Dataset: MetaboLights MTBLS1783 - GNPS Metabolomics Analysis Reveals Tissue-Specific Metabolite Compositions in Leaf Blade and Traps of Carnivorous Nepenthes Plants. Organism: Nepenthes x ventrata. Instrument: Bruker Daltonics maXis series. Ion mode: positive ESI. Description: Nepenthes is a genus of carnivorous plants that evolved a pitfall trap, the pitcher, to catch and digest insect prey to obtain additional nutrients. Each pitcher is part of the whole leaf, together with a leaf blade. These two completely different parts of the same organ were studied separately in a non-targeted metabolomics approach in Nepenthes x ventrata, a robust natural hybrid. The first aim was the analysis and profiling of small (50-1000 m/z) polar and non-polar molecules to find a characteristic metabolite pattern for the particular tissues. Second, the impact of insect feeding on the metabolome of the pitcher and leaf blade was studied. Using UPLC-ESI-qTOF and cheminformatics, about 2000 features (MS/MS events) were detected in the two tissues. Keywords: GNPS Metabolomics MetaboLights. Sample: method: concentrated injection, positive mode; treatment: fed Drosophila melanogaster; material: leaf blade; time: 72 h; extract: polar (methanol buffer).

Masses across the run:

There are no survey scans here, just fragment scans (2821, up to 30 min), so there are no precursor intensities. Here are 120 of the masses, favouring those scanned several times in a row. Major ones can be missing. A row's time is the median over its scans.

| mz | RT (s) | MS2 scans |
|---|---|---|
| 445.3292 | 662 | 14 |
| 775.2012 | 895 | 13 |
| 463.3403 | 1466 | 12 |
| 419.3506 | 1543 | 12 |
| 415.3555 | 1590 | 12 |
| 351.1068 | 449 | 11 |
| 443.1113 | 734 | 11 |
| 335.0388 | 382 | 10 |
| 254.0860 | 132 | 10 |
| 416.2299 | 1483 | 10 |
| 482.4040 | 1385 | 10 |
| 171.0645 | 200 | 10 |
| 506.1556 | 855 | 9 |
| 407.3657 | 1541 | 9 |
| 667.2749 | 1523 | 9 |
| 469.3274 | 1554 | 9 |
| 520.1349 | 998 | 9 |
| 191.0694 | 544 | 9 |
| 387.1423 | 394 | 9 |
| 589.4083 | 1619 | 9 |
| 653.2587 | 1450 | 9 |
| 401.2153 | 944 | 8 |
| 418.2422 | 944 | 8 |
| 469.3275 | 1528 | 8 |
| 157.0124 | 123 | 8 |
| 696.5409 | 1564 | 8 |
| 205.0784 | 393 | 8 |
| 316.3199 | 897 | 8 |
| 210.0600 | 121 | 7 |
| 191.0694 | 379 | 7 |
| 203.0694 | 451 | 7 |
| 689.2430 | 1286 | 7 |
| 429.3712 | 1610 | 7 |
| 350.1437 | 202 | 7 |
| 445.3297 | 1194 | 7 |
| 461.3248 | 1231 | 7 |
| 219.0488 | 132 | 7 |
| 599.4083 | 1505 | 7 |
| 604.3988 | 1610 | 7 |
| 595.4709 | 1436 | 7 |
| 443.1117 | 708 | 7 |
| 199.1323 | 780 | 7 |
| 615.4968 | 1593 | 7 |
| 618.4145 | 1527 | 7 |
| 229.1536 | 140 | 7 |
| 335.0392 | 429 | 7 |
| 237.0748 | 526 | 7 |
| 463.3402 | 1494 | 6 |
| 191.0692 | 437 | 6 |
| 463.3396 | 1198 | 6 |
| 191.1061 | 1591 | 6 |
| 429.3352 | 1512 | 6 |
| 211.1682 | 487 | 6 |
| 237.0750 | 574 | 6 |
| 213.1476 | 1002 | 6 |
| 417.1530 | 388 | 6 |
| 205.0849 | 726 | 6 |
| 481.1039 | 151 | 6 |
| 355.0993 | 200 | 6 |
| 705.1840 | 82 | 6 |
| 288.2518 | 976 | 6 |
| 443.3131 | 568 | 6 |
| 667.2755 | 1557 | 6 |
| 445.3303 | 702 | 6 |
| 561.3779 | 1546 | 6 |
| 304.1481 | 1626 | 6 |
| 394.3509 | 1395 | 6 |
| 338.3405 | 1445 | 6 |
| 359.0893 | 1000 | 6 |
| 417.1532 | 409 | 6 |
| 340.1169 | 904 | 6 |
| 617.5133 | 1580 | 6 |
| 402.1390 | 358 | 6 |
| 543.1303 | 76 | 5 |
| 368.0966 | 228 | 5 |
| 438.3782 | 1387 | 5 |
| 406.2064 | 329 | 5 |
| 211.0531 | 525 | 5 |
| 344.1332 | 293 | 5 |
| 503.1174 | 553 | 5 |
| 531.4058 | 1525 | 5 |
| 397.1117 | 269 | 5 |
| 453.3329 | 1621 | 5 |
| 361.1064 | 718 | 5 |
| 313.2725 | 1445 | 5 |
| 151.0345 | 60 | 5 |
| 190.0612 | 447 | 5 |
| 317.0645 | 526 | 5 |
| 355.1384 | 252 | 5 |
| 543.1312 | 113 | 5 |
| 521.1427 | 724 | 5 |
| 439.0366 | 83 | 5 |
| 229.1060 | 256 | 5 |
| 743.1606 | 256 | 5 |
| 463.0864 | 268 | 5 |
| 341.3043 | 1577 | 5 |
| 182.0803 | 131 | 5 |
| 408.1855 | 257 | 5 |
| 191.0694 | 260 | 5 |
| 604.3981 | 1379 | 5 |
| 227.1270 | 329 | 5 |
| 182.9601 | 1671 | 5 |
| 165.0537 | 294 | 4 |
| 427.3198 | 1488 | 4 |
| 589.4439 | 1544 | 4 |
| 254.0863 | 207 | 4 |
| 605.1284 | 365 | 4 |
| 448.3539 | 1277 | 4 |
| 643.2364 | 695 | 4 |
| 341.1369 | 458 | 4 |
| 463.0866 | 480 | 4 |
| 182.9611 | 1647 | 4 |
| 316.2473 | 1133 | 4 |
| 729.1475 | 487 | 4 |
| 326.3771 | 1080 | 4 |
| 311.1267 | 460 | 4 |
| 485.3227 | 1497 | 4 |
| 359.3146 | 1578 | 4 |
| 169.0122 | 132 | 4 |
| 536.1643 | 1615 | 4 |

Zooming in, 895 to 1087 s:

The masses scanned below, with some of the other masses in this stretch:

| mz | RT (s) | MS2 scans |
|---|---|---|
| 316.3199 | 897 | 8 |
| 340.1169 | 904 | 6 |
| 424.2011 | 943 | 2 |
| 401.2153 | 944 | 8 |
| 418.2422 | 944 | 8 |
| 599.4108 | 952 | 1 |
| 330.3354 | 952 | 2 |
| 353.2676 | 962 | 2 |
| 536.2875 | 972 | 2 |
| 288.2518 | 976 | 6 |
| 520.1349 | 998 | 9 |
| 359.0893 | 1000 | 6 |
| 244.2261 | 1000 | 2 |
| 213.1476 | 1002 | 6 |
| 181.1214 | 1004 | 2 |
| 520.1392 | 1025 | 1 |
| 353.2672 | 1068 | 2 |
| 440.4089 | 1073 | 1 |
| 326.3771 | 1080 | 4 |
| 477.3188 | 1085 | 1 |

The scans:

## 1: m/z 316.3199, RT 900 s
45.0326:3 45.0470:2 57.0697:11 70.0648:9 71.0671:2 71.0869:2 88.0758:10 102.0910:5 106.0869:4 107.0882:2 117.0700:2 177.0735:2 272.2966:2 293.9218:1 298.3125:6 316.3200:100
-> Ion formula C19H42NO2+; adduct and structure open. (p = 1.00).
Peak assignments: 45.0326 C2H5O+; 57.0697 C4H9+; 316.3200 precursor

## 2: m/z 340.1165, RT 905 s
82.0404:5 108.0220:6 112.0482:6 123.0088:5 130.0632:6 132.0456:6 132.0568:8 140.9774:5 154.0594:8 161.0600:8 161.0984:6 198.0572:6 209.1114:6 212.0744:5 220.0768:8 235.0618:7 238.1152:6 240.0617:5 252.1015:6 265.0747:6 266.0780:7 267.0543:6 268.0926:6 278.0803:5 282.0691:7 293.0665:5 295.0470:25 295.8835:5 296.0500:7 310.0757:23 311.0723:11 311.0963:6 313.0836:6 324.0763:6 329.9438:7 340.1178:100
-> Ion formula probably C19H18NO5+.

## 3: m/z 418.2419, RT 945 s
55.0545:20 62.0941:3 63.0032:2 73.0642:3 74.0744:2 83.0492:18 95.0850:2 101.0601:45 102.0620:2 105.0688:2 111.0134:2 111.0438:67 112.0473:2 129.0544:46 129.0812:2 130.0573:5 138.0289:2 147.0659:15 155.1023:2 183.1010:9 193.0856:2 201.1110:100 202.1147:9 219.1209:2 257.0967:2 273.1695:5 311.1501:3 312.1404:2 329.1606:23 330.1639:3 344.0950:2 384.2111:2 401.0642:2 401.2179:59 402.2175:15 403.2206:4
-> Ion formula C20H36NO8+; adduct and structure open. (p = 1.00).
Peak assignments: 55.0545 C4H7+; 83.0492 C5H7O+; 101.0601 C5H9O2+; 111.0438 C6H7O2+; 129.0544 C6H9O3+; 183.1010 C10H15O3+; 201.1110 C10H17O4+; 273.1695 C14H25O5+

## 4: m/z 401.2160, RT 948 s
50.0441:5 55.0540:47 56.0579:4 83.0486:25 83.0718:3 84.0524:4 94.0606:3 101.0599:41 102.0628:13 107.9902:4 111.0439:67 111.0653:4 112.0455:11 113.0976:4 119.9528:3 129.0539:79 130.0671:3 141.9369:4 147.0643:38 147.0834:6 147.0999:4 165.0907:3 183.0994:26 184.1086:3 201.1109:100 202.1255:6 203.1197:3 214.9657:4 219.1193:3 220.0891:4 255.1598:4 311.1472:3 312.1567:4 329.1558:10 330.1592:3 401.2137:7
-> Ion formula C20H33O8+; adduct and structure open. (p = 1.00).
Peak assignments: 55.0540 C4H7+; 83.0486 C5H7O+; 101.0599 C5H9O2+; 111.0439 C6H7O2+; 129.0539 C6H9O3+; 147.0643 C6H11O4+; 201.1109 C10H17O4+; 401.2137 precursor

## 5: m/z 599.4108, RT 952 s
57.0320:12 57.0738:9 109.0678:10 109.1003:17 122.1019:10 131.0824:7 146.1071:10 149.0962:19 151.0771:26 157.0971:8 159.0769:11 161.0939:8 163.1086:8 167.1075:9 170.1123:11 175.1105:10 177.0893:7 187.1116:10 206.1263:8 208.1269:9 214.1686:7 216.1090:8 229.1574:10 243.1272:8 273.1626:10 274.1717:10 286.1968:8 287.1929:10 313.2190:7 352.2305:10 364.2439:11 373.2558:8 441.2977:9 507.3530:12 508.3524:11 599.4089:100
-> Low-mass fragments fit 149.0962 C10H13O+, 109.1003 C8H13+.

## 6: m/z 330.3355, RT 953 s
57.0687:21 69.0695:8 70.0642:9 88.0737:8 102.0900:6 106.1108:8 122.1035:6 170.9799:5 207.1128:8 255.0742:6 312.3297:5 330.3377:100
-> Low-mass fragments fit 70.0642 C4H8N+, 69.0695 C5H9+.

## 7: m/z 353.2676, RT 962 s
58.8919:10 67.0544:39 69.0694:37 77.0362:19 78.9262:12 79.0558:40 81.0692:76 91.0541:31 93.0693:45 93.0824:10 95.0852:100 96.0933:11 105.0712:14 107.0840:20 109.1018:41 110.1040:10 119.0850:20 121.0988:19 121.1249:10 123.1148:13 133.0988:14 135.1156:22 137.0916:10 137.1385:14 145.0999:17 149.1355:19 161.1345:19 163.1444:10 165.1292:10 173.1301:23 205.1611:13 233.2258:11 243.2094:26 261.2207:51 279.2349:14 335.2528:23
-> Probably MG 18:3, C21H36O4, as [M+H]+. (p = 0.89).
Peak assignments: 67.0544 C5H7+; 69.0694 C5H9+; 81.0692 C6H9+; 91.0541 C7H7+; 93.0693 C7H9+; 95.0852 C7H11+; 109.1018 C8H13+; 119.0850 C9H11+; 135.1156 C10H15+; 145.0999 C11H13+; 233.2258 C17H29+; 243.2094 C18H27+; 261.2207 C18H29O+

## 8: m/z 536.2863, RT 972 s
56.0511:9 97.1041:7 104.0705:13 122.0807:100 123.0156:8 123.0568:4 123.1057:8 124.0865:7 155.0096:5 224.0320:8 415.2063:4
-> Low-mass fragments fit 124.0865 C6H10N3+, 122.0807 C4H12NO3+, 104.0705 C4H10NO2+.

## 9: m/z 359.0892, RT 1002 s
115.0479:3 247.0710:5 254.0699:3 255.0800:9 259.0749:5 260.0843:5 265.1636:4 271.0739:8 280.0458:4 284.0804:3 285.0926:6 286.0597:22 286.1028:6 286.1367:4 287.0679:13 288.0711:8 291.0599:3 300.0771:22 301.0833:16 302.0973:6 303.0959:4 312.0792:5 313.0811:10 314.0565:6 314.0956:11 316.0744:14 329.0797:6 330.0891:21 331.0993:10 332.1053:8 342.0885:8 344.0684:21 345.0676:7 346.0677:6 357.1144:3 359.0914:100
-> Ion formula probably C22H15O5+. This scan alone may not settle the call.

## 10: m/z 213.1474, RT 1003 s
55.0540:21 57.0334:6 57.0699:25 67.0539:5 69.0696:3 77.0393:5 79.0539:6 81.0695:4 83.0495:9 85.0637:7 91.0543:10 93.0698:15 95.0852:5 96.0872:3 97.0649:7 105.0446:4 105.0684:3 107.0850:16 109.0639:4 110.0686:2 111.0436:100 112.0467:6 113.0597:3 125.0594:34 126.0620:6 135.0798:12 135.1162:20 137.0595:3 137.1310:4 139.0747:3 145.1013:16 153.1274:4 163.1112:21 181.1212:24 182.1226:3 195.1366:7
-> Ion formula C12H21O3+; adduct and structure open. (p = 1.00).
Peak assignments: 55.0540 C4H7+; 57.0334 C3H5O+; 57.0699 C4H9+; 67.0539 C5H7+; 77.0393 C6H5+; 79.0539 C6H7+; 83.0495 C5H7O+; 85.0637 C5H9O+; 91.0543 C7H7+; 93.0698 C7H9+; 95.0852 C7H11+; 97.0649 C6H9O+; 107.0850 C8H11+; 111.0436 C6H7O2+; 125.0594 C7H9O2+; 135.0798 C9H11O+; 135.1162 C10H15+; 145.1013 C11H13+; 163.1112 C11H15O+; 181.1212 C11H17O2+; 195.1366 C12H19O2+

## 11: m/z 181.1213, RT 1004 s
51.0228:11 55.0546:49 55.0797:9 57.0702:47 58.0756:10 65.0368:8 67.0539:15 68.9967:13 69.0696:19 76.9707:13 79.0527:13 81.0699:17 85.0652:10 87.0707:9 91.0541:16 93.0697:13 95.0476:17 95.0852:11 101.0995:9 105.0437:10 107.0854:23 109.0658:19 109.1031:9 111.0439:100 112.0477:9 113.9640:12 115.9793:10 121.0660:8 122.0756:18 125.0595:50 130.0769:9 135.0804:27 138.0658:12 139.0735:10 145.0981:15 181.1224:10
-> C11H17O2+; most likely C11H16O2 as [M+H]+. No structure assigned. (p = 0.76).
Peak assignments: 51.0228 C4H3+; 55.0546 C4H7+; 57.0702 C4H9+; 67.0539 C5H7+; 68.9967 C3HO2+; 69.0696 C5H9+; 81.0699 C6H9+; 85.0652 C5H9O+; 91.0541 C7H7+; 93.0697 C7H9+; 95.0852 C7H11+; 107.0854 C8H11+; 111.0439 C6H7O2+; 125.0595 C7H9O2+; 135.0804 C9H11O+; 181.1224 precursor

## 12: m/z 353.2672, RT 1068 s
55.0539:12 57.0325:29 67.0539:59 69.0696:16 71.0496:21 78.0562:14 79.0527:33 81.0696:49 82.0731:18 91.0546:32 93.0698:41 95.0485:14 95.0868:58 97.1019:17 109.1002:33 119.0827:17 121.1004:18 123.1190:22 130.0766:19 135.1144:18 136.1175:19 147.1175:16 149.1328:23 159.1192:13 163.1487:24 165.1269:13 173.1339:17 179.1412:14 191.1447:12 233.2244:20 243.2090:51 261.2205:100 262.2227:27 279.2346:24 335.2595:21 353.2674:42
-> Ion formula C21H37O4+; adduct and structure open. (p = 1.00).
Peak assignments: 55.0539 C4H7+; 57.0325 C3H5O+; 67.0539 C5H7+; 69.0696 C5H9+; 71.0496 C4H7O+; 81.0696 C6H9+; 91.0546 C7H7+; 93.0698 C7H9+; 95.0485 C6H7O+; 109.1002 C8H13+; 121.1004 C9H13+; 130.0766 C10H10+•; 149.1328 C11H17+; 165.1269 C11H17O+; 233.2244 C17H29+; 243.2090 C18H27+; 261.2205 C18H29O+; 353.2674 precursor

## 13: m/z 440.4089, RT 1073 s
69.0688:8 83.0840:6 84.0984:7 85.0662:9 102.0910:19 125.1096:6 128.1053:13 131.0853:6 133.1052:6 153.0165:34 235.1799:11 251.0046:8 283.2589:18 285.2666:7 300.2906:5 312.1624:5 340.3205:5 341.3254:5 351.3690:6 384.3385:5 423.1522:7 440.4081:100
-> Ion formula probably C27H54NO3+. This scan alone may not settle the call.

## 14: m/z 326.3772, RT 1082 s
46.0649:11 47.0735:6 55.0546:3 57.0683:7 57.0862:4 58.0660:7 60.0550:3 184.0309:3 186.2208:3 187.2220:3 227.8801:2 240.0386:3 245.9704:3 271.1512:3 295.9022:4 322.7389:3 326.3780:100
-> Ion formula C22H48N+; adduct and structure open.

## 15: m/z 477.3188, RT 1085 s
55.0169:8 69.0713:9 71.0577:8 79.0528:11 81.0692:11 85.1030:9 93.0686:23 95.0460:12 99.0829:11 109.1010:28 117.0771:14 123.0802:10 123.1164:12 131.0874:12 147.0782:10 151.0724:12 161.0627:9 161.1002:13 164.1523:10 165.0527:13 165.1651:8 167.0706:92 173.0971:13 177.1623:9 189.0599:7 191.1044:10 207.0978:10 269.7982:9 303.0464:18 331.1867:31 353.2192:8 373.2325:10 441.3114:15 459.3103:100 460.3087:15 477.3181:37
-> Ion formula C28H45O6+; adduct and structure open. (p = 0.93).
Peak assignments: 55.0169 C3H3O+; 81.0692 C6H9+; 93.0686 C7H9+; 109.1010 C8H13+; 123.0802 C8H11O+; 123.1164 C9H15+; 167.0706 C9H11O3+; 177.1623 C13H21+; 459.3103 C28H43O5+; 477.3181 precursor

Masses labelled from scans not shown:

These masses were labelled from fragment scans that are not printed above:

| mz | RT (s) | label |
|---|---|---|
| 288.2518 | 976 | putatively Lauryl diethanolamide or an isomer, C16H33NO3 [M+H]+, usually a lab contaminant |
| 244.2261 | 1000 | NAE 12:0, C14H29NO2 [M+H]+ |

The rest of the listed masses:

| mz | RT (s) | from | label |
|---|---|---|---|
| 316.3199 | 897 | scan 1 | C19H42NO2+ |
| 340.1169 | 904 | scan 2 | tentatively C19H18NO5+ |
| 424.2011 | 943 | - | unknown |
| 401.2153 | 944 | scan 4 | C20H33O8+ |
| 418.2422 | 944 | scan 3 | C20H36NO8+ |
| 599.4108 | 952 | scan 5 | unknown |
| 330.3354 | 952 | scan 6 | unknown |
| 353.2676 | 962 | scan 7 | likely MG 18:3, C21H36O4 [M+H]+ |
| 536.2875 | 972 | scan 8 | unknown |
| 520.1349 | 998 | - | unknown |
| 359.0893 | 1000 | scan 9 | tentatively C22H15O5+ |
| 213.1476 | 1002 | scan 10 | C12H21O3+ |
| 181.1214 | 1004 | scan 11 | probably C11H16O2 [M+H]+ |
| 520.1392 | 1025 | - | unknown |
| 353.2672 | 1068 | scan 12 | C21H37O4+ |
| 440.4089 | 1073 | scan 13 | tentatively C27H54NO3+ |
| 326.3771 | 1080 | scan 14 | probably C22H48N+ |
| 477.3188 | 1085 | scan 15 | C28H45O6+ |